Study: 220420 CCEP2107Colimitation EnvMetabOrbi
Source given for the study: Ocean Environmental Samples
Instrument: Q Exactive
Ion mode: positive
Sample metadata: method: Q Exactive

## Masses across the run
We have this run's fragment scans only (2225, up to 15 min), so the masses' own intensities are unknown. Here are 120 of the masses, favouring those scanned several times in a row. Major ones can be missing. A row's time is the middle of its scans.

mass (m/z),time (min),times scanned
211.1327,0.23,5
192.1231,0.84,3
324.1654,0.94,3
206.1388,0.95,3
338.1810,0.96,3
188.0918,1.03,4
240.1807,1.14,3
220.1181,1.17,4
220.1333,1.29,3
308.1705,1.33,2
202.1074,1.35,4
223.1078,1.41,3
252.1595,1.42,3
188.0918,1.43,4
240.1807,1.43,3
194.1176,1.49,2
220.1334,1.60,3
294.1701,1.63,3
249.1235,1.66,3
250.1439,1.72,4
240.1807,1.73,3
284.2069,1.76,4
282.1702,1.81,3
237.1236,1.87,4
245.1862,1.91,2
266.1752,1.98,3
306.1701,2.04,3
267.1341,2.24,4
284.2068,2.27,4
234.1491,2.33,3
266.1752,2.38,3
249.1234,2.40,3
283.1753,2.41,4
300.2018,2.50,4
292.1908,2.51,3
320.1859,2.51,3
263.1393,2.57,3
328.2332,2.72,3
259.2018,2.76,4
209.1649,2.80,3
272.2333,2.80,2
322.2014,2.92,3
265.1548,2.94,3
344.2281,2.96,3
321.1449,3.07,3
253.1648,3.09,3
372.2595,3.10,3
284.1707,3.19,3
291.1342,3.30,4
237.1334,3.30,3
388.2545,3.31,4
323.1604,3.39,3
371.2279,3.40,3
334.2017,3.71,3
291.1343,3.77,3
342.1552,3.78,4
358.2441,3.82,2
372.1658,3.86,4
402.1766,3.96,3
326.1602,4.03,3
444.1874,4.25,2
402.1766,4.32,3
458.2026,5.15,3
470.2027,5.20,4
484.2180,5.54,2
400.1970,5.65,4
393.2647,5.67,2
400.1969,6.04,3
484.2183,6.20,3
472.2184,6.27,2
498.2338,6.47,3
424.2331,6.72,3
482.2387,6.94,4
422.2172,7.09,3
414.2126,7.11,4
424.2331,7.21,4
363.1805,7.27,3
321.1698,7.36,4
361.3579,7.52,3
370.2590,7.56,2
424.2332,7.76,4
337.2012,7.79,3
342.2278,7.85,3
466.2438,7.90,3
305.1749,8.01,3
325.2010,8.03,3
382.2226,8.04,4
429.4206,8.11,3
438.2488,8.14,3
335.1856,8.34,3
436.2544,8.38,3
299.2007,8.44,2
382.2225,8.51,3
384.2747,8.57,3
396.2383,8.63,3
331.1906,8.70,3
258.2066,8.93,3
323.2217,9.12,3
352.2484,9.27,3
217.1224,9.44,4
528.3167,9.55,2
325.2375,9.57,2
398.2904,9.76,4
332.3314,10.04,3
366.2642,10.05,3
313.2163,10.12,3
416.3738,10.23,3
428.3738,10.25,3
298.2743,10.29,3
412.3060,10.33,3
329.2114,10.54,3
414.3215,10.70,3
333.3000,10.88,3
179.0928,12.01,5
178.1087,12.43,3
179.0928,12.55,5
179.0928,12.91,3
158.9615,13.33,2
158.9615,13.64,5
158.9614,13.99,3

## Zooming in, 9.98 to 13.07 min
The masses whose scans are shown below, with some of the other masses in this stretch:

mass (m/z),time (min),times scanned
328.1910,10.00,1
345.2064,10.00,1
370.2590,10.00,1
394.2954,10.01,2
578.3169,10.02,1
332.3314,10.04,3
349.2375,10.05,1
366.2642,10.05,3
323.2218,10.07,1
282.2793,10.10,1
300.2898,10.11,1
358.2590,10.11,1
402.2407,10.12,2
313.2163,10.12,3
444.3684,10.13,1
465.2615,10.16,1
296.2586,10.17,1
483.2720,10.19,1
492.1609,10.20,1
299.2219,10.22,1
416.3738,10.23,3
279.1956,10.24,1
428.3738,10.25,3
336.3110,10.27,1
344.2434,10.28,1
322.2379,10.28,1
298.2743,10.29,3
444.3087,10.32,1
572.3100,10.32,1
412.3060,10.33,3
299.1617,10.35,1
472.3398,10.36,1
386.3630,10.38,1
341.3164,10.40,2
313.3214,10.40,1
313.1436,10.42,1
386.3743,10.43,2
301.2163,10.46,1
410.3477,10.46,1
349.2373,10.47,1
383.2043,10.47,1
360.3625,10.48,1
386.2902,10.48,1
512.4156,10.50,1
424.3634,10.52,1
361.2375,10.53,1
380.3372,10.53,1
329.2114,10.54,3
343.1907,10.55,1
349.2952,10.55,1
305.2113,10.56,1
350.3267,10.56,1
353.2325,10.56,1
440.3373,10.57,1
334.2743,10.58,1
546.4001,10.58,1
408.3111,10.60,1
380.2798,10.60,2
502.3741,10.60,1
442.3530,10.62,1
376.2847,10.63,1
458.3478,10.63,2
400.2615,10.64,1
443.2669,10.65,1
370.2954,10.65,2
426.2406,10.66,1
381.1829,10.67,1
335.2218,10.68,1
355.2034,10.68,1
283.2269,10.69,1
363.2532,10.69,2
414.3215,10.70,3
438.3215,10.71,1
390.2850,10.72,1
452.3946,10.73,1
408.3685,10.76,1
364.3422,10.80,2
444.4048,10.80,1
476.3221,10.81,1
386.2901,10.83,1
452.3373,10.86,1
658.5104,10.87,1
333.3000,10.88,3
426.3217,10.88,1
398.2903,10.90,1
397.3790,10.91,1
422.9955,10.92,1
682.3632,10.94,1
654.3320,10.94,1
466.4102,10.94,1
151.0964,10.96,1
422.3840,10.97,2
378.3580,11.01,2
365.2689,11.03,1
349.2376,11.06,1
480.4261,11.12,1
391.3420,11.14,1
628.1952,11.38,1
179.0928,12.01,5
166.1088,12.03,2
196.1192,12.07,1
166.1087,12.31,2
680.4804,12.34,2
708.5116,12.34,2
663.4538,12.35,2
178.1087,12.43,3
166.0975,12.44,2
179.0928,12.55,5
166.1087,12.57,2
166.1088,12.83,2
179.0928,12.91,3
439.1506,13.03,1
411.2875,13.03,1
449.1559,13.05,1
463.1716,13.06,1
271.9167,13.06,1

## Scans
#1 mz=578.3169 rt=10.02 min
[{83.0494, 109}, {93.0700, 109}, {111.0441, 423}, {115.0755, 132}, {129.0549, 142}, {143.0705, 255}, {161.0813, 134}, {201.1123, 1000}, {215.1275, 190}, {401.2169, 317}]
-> Ion C27H48NO12+, likely [M+NH4]+ of C27H44O12; structure open. Estimated probability 0.96.
Annotated peaks:
  m/z 83.0494 C5H7O+
  m/z 93.0700 C7H9+
  m/z 111.0441 C6H7O2+
  m/z 115.0755 C6H11O2+
  m/z 129.0549 C6H9O3+
  m/z 143.0705 C7H11O3+
  m/z 161.0813 C7H13O4+
  m/z 201.1123 C10H17O4+
  m/z 215.1275 C11H19O4+
  m/z 401.2169 C20H33O8+ loss of C7H15NO4

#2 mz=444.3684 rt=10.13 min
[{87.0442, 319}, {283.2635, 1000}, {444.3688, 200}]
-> The ion is C25H50NO5+. Estimated probability 0.97.
Annotated peaks:
  m/z 87.0442 C4H7O2+
  m/z 283.2635 C18H35O2+ loss of C7H15NO3
  m/z 444.3688 C25H50NO5+ precursor
Chance of each structure for C25H50NO5 [M]+:
  CCCCCCCCCCCCCCCC(=O)OCC[N+](C)(CCO)CCOC(C)=O (in silico) (10%)
  CCCCCCCCCCCCCCCC(=O)OCCOC(=O)CC(O)C[N+](C)(C)C (in silico) (3%)
  not listed (87%)

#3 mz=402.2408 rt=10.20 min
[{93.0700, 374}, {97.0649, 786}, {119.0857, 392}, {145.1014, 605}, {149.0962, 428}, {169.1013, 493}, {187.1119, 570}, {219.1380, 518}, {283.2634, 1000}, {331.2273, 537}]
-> Ion formula probably C21H37ClNO4+. Estimated probability 0.66.
Annotated peaks:
  m/z 93.0700 C7H9+
  m/z 97.0649 C6H9O+
  m/z 119.0857 C9H11+
  m/z 145.1014 C11H13+
  m/z 149.0962 C10H13O+
  m/z 169.1013 C13H13+
  m/z 187.1119 C13H15O+
  m/z 219.1380 C14H19O2+
  m/z 283.2634 C18H35O2+ loss of C3H2ClNO2

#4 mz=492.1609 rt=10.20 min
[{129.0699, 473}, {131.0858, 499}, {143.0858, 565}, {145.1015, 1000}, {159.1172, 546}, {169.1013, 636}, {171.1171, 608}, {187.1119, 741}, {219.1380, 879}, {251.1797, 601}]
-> Fragments with one fitting formula: 171.1171 C13H15+, 169.1013 C13H13+, 159.1172 C12H15+, 145.1015 C11H13+, 143.0858 C11H11+, 131.0858 C10H11+, 129.0699 C10H9+.

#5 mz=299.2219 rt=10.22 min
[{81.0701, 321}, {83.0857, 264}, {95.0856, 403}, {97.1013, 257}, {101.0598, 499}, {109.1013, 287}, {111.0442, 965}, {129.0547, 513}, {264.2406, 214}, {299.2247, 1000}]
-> Fragments with one fitting formula: 129.0547 C6H9O3+, 111.0442 C6H7O2+, 109.1013 C8H13+, 101.0598 C5H9O2+, 97.1013 C7H13+, 95.0856 C7H11+, 83.0857 C6H11+, 81.0701 C6H9+. Ranked ion formulas (unconfirmed): C17H31O4+, score 0.47. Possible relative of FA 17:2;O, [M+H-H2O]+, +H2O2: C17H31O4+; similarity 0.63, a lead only.

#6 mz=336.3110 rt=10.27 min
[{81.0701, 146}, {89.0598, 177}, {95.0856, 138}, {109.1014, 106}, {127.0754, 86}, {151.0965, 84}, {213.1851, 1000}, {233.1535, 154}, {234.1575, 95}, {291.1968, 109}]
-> Ion formula probably C18H42NO4+. Much of the strong signal is not assigned to this ion.

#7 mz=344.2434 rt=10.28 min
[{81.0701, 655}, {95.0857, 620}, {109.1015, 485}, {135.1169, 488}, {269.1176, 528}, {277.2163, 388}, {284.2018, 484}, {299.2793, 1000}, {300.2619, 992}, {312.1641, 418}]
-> The ion is C18H34NO5+. This ion alone may not settle the call. Estimated probability 0.97.
Annotated peaks:
  m/z 81.0701 C6H9+
  m/z 95.0857 C7H11+
  m/z 109.1015 C8H13+
  m/z 135.1169 C10H15+

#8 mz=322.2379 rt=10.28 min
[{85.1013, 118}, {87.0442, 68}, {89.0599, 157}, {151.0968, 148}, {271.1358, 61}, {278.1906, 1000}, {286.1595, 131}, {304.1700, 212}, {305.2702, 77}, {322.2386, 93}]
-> Ion C19H32NO3+, likely [M+NH4]+ of C19H28O3; structure open. Much of the strong signal is not assigned to this ion.

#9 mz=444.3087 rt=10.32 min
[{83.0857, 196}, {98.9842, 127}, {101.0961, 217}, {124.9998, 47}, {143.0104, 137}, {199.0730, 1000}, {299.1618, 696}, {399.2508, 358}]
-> Ion C20H47NO7P+, likely [M+NH4]+ of C20H43O7P; structure open. Estimated probability 0.85.
Annotated peaks:
  m/z 83.0857 C6H11+
  m/z 98.9842 H4O4P+
  m/z 101.0961 C6H13O+
  m/z 124.9998 C2H6O4P+
  m/z 143.0104 C2H8O5P+
  m/z 199.0730 C6H16O5P+
  m/z 299.1618 C12H28O6P+ loss of C8H19NO
  m/z 399.2508 C18H40O7P+ loss of C2H7N
Chance of each structure for C20H43O7P [M+NH4]+:
  CCCCCCOCCOP(=O)(OCCOCCCC)OCCOCCCC (in silico) (10%)
  not listed (90%)

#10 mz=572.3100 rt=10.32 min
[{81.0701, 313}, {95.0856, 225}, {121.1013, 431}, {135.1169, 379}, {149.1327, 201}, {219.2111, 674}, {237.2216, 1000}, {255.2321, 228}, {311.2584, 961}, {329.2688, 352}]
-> Probably SQMG 16:1, C25H46O11S, as [M+NH4]+. Estimated probability 0.79.
Annotated peaks:
  m/z 81.0701 C6H9+
  m/z 95.0856 C7H11+
  m/z 121.1013 C9H13+
  m/z 135.1169 C10H15+
  m/z 149.1327 C11H17+
  m/z 219.2111 C16H27+
  m/z 237.2216 C16H29O+
  m/z 255.2321 C16H31O2+
  m/z 311.2584 C19H35O3+
  m/z 329.2688 C19H37O4+

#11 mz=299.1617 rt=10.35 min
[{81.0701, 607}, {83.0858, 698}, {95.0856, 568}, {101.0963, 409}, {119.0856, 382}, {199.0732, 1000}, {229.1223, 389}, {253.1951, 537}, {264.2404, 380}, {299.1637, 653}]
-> Ion formula probably C17H24NaO3+. A better scan would help confirm this. Estimated probability 0.74.
Annotated peaks:
  m/z 81.0701 C6H9+
  m/z 83.0858 C6H11+
  m/z 95.0856 C7H11+
  m/z 101.0963 C6H13O+ loss of C11H11NaO2
  m/z 119.0856 C9H11+ loss of C8H13NaO3
  m/z 199.0732 C11H12NaO2+ loss of C6H12O
  m/z 229.1223 C15H17O2+
  m/z 299.1637 C17H24NaO3+ precursor

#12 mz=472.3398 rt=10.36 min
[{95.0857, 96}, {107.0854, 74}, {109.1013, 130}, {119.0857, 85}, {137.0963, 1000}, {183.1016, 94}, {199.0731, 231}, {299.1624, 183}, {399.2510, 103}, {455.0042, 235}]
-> Ion formula probably C27H47NNaO4+. This ion alone may not settle the call. Estimated probability 0.69.
Annotated peaks:
  m/z 95.0857 C7H11+
  m/z 107.0854 C8H11+
  m/z 109.1013 C8H13+
  m/z 119.0857 C9H11+
  m/z 137.0963 C9H13O+
  m/z 183.1016 C10H15O3+
  m/z 199.0731 C11H12NaO2+
  m/z 299.1624 C17H24NaO3+ loss of C10H23NO
  m/z 399.2510 C23H36NaO4+ loss of C4H11N

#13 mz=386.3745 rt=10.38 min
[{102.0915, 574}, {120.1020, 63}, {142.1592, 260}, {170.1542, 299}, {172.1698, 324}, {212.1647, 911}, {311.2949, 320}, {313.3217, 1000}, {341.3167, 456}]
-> Ion formula probably C22H48N3O2+. Estimated probability 0.85.
Annotated peaks:
  m/z 102.0915 C5H12NO+
  m/z 120.1020 C5H14NO2+
  m/z 142.1592 C9H20N+
  m/z 170.1542 C10H20NO+
  m/z 172.1698 C10H22NO+
  m/z 212.1647 C12H22NO2+
  m/z 311.2949 C20H39O2+ loss of C2H9N3
  m/z 313.3217 C19H41N2O+ loss of C3H7NO
  m/z 341.3167 C20H41N2O2+ loss of C2H7N

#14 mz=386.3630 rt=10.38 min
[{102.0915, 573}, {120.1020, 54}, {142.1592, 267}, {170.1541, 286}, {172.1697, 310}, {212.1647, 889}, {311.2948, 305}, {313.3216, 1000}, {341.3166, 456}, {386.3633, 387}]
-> The ion is C23H48NO3+. Estimated probability 0.97.
Annotated peaks:
  m/z 102.0915 C5H12NO+
  m/z 120.1020 C5H14NO2+
  m/z 142.1592 C9H20N+
  m/z 170.1541 C10H20NO+
  m/z 172.1697 C10H22NO+
  m/z 212.1647 C12H22NO2+
  m/z 311.2948 C20H39O2+ loss of C3H9NO
  m/z 386.3633 C23H48NO3+ precursor
Chance of each structure for C23H47NO3 [M+H]+:
  2-[2-hydroxyethyl(methyl)amino]ethyl octadecanoate, CCCCCCCCCCCCCCCCCC(=O)OCCN(C)CCO (11%)
  not listed (89%)

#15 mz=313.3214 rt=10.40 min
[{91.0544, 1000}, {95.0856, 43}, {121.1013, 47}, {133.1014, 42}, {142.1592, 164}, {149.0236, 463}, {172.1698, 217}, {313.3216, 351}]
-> Ion C19H41N2O+, likely [M+H]+ of C19H40N2O; structure open. Estimated probability 0.81.
Annotated peaks:
  m/z 91.0544 C7H7+
  m/z 95.0856 C7H11+
  m/z 121.1013 C9H13+
  m/z 133.1014 C10H13+
  m/z 142.1592 C9H20N+ loss of C10H21NO
  m/z 172.1698 C10H22NO+ loss of C9H19N
  m/z 313.3216 C19H41N2O+ precursor
Chance of each structure for C19H40N2O [M+H]+:
  CCCCCCCCNCCC(=O)NCCCCCCCC (in silico) (15%)
  not listed (85%)

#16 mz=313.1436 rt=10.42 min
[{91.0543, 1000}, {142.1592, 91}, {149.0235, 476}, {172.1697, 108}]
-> [M+H]+ of C19H20O4: Benzyl butyl phthalate, CCCCOC(=O)c1ccccc1C(=O)OCc1ccccc1, or an isomer much like it. Estimated probability 0.93.
Annotated peaks:
  m/z 91.0543 C7H7+
  m/z 149.0235 C8H5O3+ loss of C11H16O

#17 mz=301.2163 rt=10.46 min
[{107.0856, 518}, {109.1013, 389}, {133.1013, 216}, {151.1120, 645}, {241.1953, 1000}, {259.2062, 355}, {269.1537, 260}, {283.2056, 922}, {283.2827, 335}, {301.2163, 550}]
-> The ion is C20H29O2+. Estimated probability 1.00.
Annotated peaks:
  m/z 107.0856 C8H11+ loss of C12H18O2
  m/z 109.1013 C8H13+ loss of C12H16O2
  m/z 133.1013 C10H13+ loss of C10H16O2
  m/z 151.1120 C10H15O+ loss of C10H14O
  m/z 241.1953 C18H25+ loss of C2H4O2
  m/z 259.2062 C18H27O+ loss of C2H2O
  m/z 283.2056 C20H27O+ loss of H2O
  m/z 301.2163 C20H29O2+ precursor

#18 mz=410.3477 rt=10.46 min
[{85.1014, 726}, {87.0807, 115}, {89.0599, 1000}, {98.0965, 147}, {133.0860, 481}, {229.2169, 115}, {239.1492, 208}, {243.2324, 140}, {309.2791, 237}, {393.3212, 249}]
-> Ion C21H48NO6+, likely [M+NH4]+ of C21H44O6; structure open. Estimated probability 0.95. Likely class: Organooxygen compounds.
Annotated peaks:
  m/z 85.1014 C6H13+
  m/z 87.0807 C5H11O+
  m/z 239.1492 C10H23O6+ loss of C11H25N
  m/z 309.2791 C20H37O2+
  m/z 393.3212 C21H45O6+ loss of NH3

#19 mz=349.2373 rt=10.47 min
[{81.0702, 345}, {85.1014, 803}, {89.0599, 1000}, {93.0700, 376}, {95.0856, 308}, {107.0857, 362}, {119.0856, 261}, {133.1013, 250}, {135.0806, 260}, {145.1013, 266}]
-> Ion C21H33O4+, likely [M+H]+ of C21H32O4; structure open. Estimated probability 0.95.
Annotated peaks:
  m/z 81.0702 C6H9+
  m/z 85.1014 C6H13+
  m/z 93.0700 C7H9+
  m/z 95.0856 C7H11+
  m/z 107.0857 C8H11+
  m/z 119.0856 C9H11+
  m/z 133.1013 C10H13+
  m/z 135.0806 C9H11O+
  m/z 145.1013 C11H13+

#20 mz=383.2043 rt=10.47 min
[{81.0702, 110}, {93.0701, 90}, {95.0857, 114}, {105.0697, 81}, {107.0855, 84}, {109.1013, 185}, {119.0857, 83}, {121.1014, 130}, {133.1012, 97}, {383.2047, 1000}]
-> Tentatively Tributyl citrate, CCCCOC(=O)CC(O)(CC(=O)OCCCC)C(=O)OCCCC or a related isomer (C18H32O7, [M+Na]+). This ion alone may not settle the call. Estimated probability 0.63.
Annotated peaks:
  m/z 81.0702 C6H9+
  m/z 93.0701 C7H9+
  m/z 95.0857 C7H11+
  m/z 105.0697 C8H9+
  m/z 107.0855 C8H11+
  m/z 109.1013 C8H13+
  m/z 119.0857 C9H11+
  m/z 121.1014 C9H13+
  m/z 133.1012 C10H13+
  m/z 383.2047 C18H32NaO7+ precursor

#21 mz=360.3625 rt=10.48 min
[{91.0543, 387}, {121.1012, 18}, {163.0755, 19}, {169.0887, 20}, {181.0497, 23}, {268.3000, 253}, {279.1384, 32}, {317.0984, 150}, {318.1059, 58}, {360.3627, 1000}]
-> [M]+ of C25H46N: Cetalkonium, CCCCCCCCCCCCCCCC[N+](C)(C)Cc1ccccc1, or an isomer much like it. Estimated probability 0.90. Likely class: Benzene and substituted derivatives. A better scan would help confirm this.
Annotated peaks:
  m/z 91.0543 C7H7+
  m/z 121.1012 C9H13+
  m/z 268.3000 C18H38N+ loss of C7H8
  m/z 360.3627 C25H46N+ precursor

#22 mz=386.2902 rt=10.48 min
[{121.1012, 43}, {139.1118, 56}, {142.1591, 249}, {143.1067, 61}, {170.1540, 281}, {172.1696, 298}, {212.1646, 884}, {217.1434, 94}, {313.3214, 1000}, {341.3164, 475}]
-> Ion formula probably C21H40NO5+. A better scan would help confirm this. Estimated probability 0.89.
Annotated peaks:
  m/z 121.1012 C9H13+
  m/z 139.1118 C9H15O+
  m/z 143.1067 C8H15O2+
  m/z 170.1540 C10H20NO+
  m/z 172.1696 C10H22NO+
  m/z 212.1646 C12H22NO2+ loss of C9H18O3
  m/z 217.1434 C11H21O4+ loss of C10H19NO

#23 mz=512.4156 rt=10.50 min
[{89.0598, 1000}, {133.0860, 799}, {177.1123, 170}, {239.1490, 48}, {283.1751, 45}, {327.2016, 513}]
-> Ion C26H58NO8+, likely [M+NH4]+ of C26H54O8; structure open. Estimated probability 0.96.
Annotated peaks:
  m/z 89.0598 C4H9O2+
  m/z 133.0860 C6H13O3+
  m/z 177.1123 C8H17O4+
  m/z 239.1490 C10H23O6+
  m/z 283.1751 C12H27O7+
  m/z 327.2016 C14H31O8+ loss of C12H27N

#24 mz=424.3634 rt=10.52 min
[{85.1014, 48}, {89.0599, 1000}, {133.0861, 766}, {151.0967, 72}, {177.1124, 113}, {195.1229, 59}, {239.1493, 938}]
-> [M+NH4]+ of C22H46O6: Laureth-5, CCCCCCCCCCCCOCCOCCOCCOCCOCCO, or an isomer much like it. Estimated probability 0.93.
Annotated peaks:
  m/z 85.1014 C6H13+
  m/z 151.0967 C6H15O4+
  m/z 195.1229 C8H19O5+
  m/z 239.1493 C10H23O6+ loss of C12H27N
Chance of each structure for C22H46O6 [M+NH4]+:
  Laureth-5, CCCCCCCCCCCCOCCOCCOCCOCCOCCO (49%)
  not listed (51%)

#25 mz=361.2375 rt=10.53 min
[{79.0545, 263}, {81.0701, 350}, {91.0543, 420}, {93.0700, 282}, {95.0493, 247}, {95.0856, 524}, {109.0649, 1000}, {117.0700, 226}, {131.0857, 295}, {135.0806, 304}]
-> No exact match. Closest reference: Hydrocortisone, CC12CCC(=O)C=C1CCC1C2C(O)CC2(C)C1CCC2(O)C(=O)CO ([M+H]+ 363.2166), shifted by -1.9793 (+CH2 -O). Formula C22H32O4, [M+H]+. The scaffold is a hypothesis.
Annotated peaks:
  m/z 79.0545 C6H7+
  m/z 81.0701 C6H9+
  m/z 91.0543 C7H7+
  m/z 93.0700 C7H9+
  m/z 95.0493 C6H7O+
  m/z 95.0856 C7H11+
  m/z 109.0649 C7H9O+
  m/z 117.0700 C9H9+
  m/z 131.0857 C10H11+
  m/z 135.0806 C9H11O+

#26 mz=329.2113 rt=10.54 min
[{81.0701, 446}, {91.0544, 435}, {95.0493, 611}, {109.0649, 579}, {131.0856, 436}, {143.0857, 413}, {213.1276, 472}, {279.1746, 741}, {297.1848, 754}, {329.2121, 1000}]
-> The ion is C21H29O3+. Estimated probability 1.00.
Annotated peaks:
  m/z 81.0701 C6H9+
  m/z 91.0544 C7H7+
  m/z 95.0493 C6H7O+
  m/z 109.0649 C7H9O+
  m/z 131.0856 C10H11+ loss of C11H18O3
  m/z 143.0857 C11H11+ loss of C10H18O3
  m/z 213.1276 C15H17O+ loss of C6H12O2
  m/z 279.1746 C20H23O+
  m/z 297.1848 C20H25O2+ loss of CH4O
  m/z 329.2121 C21H29O3+ precursor

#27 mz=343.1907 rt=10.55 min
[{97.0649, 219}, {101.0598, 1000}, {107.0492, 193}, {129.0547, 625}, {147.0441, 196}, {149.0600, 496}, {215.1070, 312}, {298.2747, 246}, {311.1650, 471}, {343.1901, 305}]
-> The ion is C21H27O4+. Estimated probability 0.98.
Annotated peaks:
  m/z 97.0649 C6H9O+
  m/z 101.0598 C5H9O2+
  m/z 107.0492 C7H7O+
  m/z 129.0547 C6H9O3+
  m/z 147.0441 C9H7O2+ loss of C12H20O2
  m/z 149.0600 C9H9O2+ loss of C12H18O2
  m/z 215.1070 C14H15O2+ loss of C7H12O2
  m/z 311.1650 C20H23O3+ loss of CH4O
  m/z 343.1901 C21H27O4+ precursor

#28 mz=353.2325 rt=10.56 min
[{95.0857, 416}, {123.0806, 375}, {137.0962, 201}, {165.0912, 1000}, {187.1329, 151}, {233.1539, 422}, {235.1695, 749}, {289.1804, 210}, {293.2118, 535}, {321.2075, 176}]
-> The ion is C20H33O5+. Estimated probability 1.00.
Annotated peaks:
  m/z 95.0857 C7H11+
  m/z 123.0806 C8H11O+
  m/z 137.0962 C9H13O+
  m/z 165.0912 C10H13O2+ loss of C10H20O3
  m/z 187.1329 C10H19O3+ loss of C10H14O2
  m/z 233.1539 C15H21O2+ loss of C5H12O3
  m/z 235.1695 C15H23O2+ loss of C5H10O3
  m/z 289.1804 C18H25O3+
  m/z 293.2118 C18H29O3+ loss of C2H4O2

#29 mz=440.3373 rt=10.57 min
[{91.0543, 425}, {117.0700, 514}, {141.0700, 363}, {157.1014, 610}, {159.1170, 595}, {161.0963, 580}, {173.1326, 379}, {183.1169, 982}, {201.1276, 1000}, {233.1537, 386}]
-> Ion formula probably C25H46NO5+. Estimated probability 0.88.
Annotated peaks:
  m/z 91.0543 C7H7+
  m/z 117.0700 C9H9+
  m/z 141.0700 C11H9+
  m/z 157.1014 C12H13+
  m/z 159.1170 C12H15+
  m/z 161.0963 C11H13O+
  m/z 173.1326 C13H17+
  m/z 183.1169 C14H15+
  m/z 201.1276 C14H17O+
  m/z 233.1537 C15H21O2+

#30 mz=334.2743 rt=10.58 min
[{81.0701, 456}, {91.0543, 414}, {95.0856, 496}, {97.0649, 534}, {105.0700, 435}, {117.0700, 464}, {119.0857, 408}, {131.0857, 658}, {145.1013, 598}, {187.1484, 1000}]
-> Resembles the [M+NH4]+ spectrum of Androsterone (CC12CCC3C(CCC4CC(O)CCC43C)C1CCC2=O, m/z 308.2584); the precursor differs by +C2H2. So [M+NH4]+ of C21H32O2. Treat the relationship as a lead only.
Annotated peaks:
  m/z 81.0701 C6H9+
  m/z 91.0543 C7H7+
  m/z 95.0856 C7H11+
  m/z 97.0649 C6H9O+
  m/z 105.0700 C8H9+
  m/z 117.0700 C9H9+
  m/z 119.0857 C9H11+
  m/z 131.0857 C10H11+
  m/z 145.1013 C11H13+ loss of C10H23NO2
  m/z 187.1484 C14H19+ loss of C7H17NO2

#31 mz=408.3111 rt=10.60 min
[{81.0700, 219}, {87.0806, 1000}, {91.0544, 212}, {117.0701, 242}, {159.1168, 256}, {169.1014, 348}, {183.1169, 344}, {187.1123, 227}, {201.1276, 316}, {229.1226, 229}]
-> Ion formula probably C24H42NO4+. Estimated probability 0.84.
Annotated peaks:
  m/z 81.0700 C6H9+
  m/z 87.0806 C5H11O+
  m/z 91.0544 C7H7+
  m/z 117.0701 C9H9+
  m/z 159.1168 C12H15+
  m/z 169.1014 C13H13+
  m/z 183.1169 C14H15+
  m/z 187.1123 C13H15O+
  m/z 201.1276 C14H17O+

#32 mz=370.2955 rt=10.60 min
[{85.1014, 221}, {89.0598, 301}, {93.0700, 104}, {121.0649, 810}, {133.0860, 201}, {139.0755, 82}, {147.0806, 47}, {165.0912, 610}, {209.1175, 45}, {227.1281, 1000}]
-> Ion C21H40NO4+, likely [M+NH4]+ of C21H36O4; structure open. Estimated probability 0.99. Likely class: Phenol ethers.
Annotated peaks:
  m/z 85.1014 C6H13+
  m/z 93.0700 C7H9+
  m/z 121.0649 C8H9O+
  m/z 139.0755 C8H11O2+
  m/z 147.0806 C10H11O+
  m/z 165.0912 C10H13O2+
  m/z 227.1281 C12H19O4+ loss of C9H21N
Chance of each structure for C21H36O4 [M+NH4]+:
  CCCCCCC(C)(C)c1ccc(OCCOCCOCCO)cc1 (29%)
  not listed (71%)

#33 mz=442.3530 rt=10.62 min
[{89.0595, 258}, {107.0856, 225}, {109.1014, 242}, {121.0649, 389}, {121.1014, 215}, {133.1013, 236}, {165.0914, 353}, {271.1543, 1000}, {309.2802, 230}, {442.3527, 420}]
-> Ion formula probably C25H48NO5+. Estimated probability 0.59.
Annotated peaks:
  m/z 107.0856 C8H11+
  m/z 109.1014 C8H13+
  m/z 121.0649 C8H9O+
  m/z 121.1014 C9H13+
  m/z 133.1013 C10H13+
  m/z 165.0914 C10H13O2+
  m/z 271.1543 C14H23O5+ loss of C11H25N
  m/z 442.3527 C25H48NO5+ precursor

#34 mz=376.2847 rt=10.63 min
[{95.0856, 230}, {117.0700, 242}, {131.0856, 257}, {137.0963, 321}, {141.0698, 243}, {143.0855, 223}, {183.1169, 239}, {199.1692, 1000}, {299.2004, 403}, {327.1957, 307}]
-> The ion is C23H38NO3+. Estimated probability 0.99.
Annotated peaks:
  m/z 95.0856 C7H11+
  m/z 117.0700 C9H9+
  m/z 131.0856 C10H11+
  m/z 137.0963 C9H13O+
  m/z 141.0698 C11H9+
  m/z 143.0855 C11H11+
  m/z 183.1169 C14H15+
  m/z 199.1692 C12H23O2+ loss of C11H15NO
  m/z 299.2004 C20H27O2+

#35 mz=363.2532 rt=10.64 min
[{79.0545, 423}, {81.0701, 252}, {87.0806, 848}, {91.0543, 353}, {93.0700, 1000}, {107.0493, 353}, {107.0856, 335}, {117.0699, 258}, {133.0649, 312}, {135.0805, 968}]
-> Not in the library, but it fragments like Canrenoic acid (CC12CCC(=O)C=C1C=CC1C2CCC2(C)C1CCC2(O)CCC(=O)O) offset by +4.0313 = +H4. That gives C22H34O4 ([M+H]+). The formula is firmer than the structure.
Annotated peaks:
  m/z 79.0545 C6H7+
  m/z 81.0701 C6H9+
  m/z 87.0806 C5H11O+
  m/z 91.0543 C7H7+
  m/z 93.0700 C7H9+
  m/z 107.0493 C7H7O+
  m/z 107.0856 C8H11+
  m/z 117.0699 C9H9+
  m/z 133.0649 C9H9O+
  m/z 135.0805 C9H11O+

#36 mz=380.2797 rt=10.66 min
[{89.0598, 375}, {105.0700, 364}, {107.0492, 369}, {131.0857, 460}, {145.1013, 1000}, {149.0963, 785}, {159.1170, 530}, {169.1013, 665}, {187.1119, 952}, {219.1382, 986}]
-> Ion C22H38NO4+, likely [M+NH4]+ of C22H34O4; structure open. Estimated probability 0.98.
Annotated peaks:
  m/z 105.0700 C8H9+
  m/z 107.0492 C7H7O+
  m/z 131.0857 C10H11+
  m/z 145.1013 C11H13+
  m/z 149.0963 C10H13O+
  m/z 159.1170 C12H15+
  m/z 169.1013 C13H13+
  m/z 187.1119 C13H15O+
  m/z 219.1382 C14H19O2+ loss of C8H19NO2

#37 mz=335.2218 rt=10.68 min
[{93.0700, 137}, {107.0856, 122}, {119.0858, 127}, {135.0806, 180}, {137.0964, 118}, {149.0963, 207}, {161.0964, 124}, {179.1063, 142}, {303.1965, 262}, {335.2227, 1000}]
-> The ion is C20H31O4+. Estimated probability 1.00.
Annotated peaks:
  m/z 93.0700 C7H9+
  m/z 107.0856 C8H11+
  m/z 119.0858 C9H11+
  m/z 135.0806 C9H11O+
  m/z 137.0964 C9H13O+ loss of C11H18O3
  m/z 149.0963 C10H13O+ loss of C10H18O3
  m/z 161.0964 C11H13O+ loss of C9H18O3
  m/z 179.1063 C11H15O2+ loss of C9H16O2
  m/z 303.1965 C19H27O3+ loss of CH4O
  m/z 335.2227 C20H31O4+ precursor

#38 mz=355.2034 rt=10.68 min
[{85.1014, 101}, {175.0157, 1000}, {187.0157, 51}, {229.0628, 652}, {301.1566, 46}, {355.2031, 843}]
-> Ion C19H32O4P+, likely [M+H]+ of C19H31O4P; structure open. Estimated probability 0.93. Likely class: Organic phosphoric acids and derivatives.
Annotated peaks:
  m/z 85.1014 C6H13+
  m/z 175.0157 C6H8O4P+ loss of C13H24
  m/z 187.0157 C7H8O4P+ loss of C12H24
  m/z 229.0628 C10H14O4P+ loss of C9H18
  m/z 301.1566 C15H26O4P+ loss of C4H6
  m/z 355.2031 C19H32O4P+ precursor

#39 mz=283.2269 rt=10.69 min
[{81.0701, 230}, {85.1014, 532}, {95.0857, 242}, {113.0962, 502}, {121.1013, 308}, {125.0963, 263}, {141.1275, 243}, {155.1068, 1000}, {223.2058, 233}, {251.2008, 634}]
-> The ion is C17H31O3+. Estimated probability 1.00.
Annotated peaks:
  m/z 81.0701 C6H9+
  m/z 85.1014 C6H13+ loss of C11H18O3
  m/z 95.0857 C7H11+ loss of C10H20O3
  m/z 113.0962 C7H13O+ loss of C10H18O2
  m/z 121.1013 C9H13+ loss of C8H18O3
  m/z 125.0963 C8H13O+ loss of C9H18O2
  m/z 141.1275 C9H17O+ loss of C8H14O2
  m/z 155.1068 C9H15O2+ loss of C8H16O
  m/z 223.2058 C15H27O+ loss of C2H4O2
  m/z 251.2008 C16H27O2+ loss of CH4O

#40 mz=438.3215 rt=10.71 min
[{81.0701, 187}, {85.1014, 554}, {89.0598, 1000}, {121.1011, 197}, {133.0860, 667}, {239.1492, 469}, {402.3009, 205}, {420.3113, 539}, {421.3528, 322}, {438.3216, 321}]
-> The ion is C25H44NO5+. Estimated probability 0.97.
Annotated peaks:
  m/z 81.0701 C6H9+
  m/z 85.1014 C6H13+
  m/z 121.1011 C9H13+
  m/z 402.3009 C25H40NO3+ loss of 2 H2O
  m/z 420.3113 C25H42NO4+ loss of H2O
  m/z 438.3216 C25H44NO5+ precursor

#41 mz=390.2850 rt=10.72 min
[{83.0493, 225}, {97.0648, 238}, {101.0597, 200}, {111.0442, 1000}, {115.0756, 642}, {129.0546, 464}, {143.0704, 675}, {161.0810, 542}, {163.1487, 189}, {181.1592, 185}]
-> Ion C20H40NO6+, likely [M+NH4]+ of C20H36O6; structure open. Estimated probability 0.97.
Annotated peaks:
  m/z 83.0493 C5H7O+
  m/z 97.0648 C6H9O+
  m/z 101.0597 C5H9O2+
  m/z 111.0442 C6H7O2+
  m/z 115.0756 C6H11O2+
  m/z 129.0546 C6H9O3+
  m/z 143.0704 C7H11O3+
  m/z 161.0810 C7H13O4+
  m/z 163.1487 C12H19+
  m/z 181.1592 C12H21O+

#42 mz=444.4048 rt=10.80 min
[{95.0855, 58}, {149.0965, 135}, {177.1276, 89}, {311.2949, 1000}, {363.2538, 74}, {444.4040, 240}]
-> Ion formula probably C26H54NO4+. Estimated probability 0.67.
Annotated peaks:
  m/z 95.0855 C7H11+
  m/z 149.0965 C10H13O+
  m/z 177.1276 C12H17O+
  m/z 311.2949 C20H39O2+ loss of C6H15NO2
  m/z 444.4040 C26H54NO4+ precursor

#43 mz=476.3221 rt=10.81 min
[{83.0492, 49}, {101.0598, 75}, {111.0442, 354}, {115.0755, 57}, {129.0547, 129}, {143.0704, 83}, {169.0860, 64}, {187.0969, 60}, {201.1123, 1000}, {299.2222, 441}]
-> The ion is C24H46NO8+. Estimated probability 0.99.
Annotated peaks:
  m/z 83.0492 C5H7O+
  m/z 101.0598 C5H9O2+
  m/z 111.0442 C6H7O2+
  m/z 115.0755 C6H11O2+
  m/z 129.0547 C6H9O3+
  m/z 143.0704 C7H11O3+
  m/z 169.0860 C9H13O3+
  m/z 187.0969 C9H15O4+
  m/z 201.1123 C10H17O4+
  m/z 299.2222 C17H31O4+ loss of C7H15NO4

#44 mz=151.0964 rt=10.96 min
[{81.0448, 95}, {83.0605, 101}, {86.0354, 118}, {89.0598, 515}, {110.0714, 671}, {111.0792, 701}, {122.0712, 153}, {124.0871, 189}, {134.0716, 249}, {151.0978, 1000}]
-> The ion is C7H11N4+. Estimated probability 0.91.
Annotated peaks:
  m/z 81.0448 C4H5N2+ loss of C3H6N2
  m/z 83.0605 C4H7N2+ loss of C3H4N2
  m/z 110.0714 C5H8N3+ loss of C2H3N
  m/z 122.0712 C6H8N3+ loss of CH3N
  m/z 124.0871 C6H10N3+ loss of HCN
  m/z 134.0716 C7H8N3+ loss of NH3
  m/z 151.0978 C7H11N4+ precursor

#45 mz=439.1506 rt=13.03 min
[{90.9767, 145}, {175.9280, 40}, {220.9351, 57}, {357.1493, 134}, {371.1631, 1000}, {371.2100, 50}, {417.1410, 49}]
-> Ranked ion formulas (unconfirmed): C26H24NaO5+, score 0.10.

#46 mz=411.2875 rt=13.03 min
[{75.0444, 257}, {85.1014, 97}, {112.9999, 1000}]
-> Tentatively mlpa(O-16:0), CCCCCCCCCCCCCCCCOCC(O)COP(=O)(O)OC or a related isomer (C20H43O6P, [M+H]+). Estimated probability 0.61. Likely class: Glycerophospholipids.
Annotated peaks:
  m/z 75.0444 C3H7O2+
  m/z 85.1014 C6H13+
  m/z 112.9999 CH6O4P+

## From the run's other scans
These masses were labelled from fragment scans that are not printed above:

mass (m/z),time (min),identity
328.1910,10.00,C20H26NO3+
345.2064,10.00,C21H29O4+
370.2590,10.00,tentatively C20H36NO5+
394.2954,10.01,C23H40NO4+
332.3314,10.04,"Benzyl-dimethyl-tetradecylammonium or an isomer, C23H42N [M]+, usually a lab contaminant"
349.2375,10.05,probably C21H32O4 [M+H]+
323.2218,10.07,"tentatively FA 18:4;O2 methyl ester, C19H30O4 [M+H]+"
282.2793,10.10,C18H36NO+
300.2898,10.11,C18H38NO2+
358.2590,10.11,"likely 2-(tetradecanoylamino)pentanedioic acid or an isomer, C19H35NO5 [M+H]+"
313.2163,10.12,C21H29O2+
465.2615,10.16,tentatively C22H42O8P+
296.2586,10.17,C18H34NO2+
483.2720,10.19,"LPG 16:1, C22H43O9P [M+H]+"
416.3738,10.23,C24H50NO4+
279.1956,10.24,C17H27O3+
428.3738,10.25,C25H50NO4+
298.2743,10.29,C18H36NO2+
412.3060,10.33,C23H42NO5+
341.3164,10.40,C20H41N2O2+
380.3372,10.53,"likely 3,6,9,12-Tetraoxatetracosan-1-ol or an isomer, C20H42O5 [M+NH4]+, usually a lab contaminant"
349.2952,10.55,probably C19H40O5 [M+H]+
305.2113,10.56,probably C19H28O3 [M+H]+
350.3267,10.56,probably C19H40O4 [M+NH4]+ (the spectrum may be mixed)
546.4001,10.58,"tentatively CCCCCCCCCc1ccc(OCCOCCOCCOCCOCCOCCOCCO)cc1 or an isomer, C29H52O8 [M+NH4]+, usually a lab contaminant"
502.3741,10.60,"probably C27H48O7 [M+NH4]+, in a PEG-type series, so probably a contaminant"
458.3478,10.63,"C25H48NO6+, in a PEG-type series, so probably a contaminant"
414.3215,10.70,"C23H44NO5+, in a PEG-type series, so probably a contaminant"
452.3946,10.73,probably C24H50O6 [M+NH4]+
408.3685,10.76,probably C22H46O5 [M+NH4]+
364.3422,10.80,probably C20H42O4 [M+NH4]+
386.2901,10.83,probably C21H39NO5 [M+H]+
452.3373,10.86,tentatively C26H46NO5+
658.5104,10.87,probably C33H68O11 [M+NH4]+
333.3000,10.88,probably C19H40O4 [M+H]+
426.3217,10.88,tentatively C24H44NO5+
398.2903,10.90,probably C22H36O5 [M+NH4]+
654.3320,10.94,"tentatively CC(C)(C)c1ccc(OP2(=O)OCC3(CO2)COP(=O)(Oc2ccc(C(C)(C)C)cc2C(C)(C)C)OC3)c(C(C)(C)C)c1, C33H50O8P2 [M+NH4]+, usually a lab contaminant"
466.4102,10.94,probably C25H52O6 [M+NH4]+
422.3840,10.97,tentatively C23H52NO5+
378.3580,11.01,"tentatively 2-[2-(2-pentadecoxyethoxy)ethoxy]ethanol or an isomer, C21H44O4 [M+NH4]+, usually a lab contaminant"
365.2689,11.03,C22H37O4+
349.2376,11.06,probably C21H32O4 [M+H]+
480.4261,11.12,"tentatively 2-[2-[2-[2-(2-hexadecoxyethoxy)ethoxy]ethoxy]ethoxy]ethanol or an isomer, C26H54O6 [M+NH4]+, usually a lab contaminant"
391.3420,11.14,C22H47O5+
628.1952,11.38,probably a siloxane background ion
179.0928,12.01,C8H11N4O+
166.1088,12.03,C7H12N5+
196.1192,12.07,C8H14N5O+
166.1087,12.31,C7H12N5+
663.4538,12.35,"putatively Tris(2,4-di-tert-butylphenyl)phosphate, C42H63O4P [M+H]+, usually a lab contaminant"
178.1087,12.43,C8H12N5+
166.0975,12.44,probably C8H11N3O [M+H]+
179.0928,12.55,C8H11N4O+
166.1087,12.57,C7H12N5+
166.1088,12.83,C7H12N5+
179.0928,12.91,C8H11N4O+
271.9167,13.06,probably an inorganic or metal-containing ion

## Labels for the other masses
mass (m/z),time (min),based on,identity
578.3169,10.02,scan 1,probably C27H44O12 [M+NH4]+
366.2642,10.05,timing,probably [M+NH4]+ of the molecule that gives 349.2375 (C21H32O4)
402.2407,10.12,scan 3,tentatively C21H37ClNO4+
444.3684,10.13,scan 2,C25H50NO5+
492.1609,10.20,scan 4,not assigned
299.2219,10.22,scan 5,not assigned
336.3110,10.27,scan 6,"tentatively C18H42NO4+ (the spectrum may be mixed), in a PEG-type series, so probably a contaminant"
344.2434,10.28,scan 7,probably C18H34NO5+
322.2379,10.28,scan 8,probably C19H28O3 [M+NH4]+ (the spectrum may be mixed)
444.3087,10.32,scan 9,probably C20H43O7P [M+NH4]+
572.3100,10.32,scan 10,"likely SQMG 16:1, C25H46O11S [M+NH4]+"
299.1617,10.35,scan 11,tentatively C17H24NaO3+
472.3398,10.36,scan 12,tentatively C27H47NNaO4+
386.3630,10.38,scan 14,C23H48NO3+
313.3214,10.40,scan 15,probably C19H40N2O [M+H]+
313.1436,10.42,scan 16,"Benzyl butyl phthalate or an isomer, C19H20O4 [M+H]+, usually a lab contaminant"
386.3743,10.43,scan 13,tentatively C22H48N3O2+
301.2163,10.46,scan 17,C20H29O2+
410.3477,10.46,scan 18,probably C21H44O6 [M+NH4]+
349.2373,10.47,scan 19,probably C21H32O4 [M+H]+
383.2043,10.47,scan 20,"tentatively Tributyl citrate or an isomer, C18H32O7 [M+Na]+, usually a lab contaminant"
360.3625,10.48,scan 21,"likely Cetalkonium or an isomer, C25H46N [M]+, usually a lab contaminant"
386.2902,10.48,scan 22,tentatively C21H40NO5+
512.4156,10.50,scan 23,"probably C26H54O8 [M+NH4]+, in a PEG-type series, so probably a contaminant"
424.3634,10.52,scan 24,"Laureth-5 or an isomer, C22H46O6 [M+NH4]+, usually a lab contaminant"
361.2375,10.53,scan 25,probably C22H32O4 [M+H]+
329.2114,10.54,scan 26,C21H29O3+
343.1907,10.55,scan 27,C21H27O4+
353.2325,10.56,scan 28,C20H33O5+
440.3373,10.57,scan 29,tentatively C25H46NO5+
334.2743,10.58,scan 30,probably C21H32O2 [M+NH4]+
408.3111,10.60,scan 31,tentatively C24H42NO4+
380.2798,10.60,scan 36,probably C22H34O4 [M+NH4]+
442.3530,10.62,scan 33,tentatively C25H48NO5+
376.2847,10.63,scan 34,C23H38NO3+
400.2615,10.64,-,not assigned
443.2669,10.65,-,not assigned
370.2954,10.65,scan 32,"probably C21H36O4 [M+NH4]+, in a PEG-type series, so probably a contaminant"
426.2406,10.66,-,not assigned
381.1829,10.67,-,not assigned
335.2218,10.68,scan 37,C20H31O4+
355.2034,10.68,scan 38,probably C19H31O4P [M+H]+
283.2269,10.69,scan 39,C17H31O3+
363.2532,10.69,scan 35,probably C22H34O4 [M+H]+
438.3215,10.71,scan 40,C25H44NO5+
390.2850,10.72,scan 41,probably C20H36O6 [M+NH4]+
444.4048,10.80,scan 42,tentatively C26H54NO4+
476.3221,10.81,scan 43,C24H46NO8+
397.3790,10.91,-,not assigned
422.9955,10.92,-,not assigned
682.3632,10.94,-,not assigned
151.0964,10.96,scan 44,C7H11N4+
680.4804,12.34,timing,"probably [M+NH4]+ of the molecule that gives 663.4538 (putatively Tris(2,4-di-tert-butylphenyl)phosphate), usually a lab contaminant"
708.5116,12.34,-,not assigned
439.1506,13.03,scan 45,not assigned
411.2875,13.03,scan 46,"tentatively mlpa(O-16:0) or an isomer, C20H43O6P [M+H]+"
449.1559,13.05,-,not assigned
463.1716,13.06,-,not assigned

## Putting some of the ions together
- At 10.05 min, 2 masses probably come from one molecule, C21H32O4: 349.2375 [M+H]+ and 366.2642 [M+NH4]+.
- At 12.35 min, 2 masses probably come from one molecule, putatively Tris(2,4-di-tert-butylphenyl)phosphate (C42H63O4P), usually a lab contaminant: 663.4538 [M+H]+ and 680.4804 [M+NH4]+.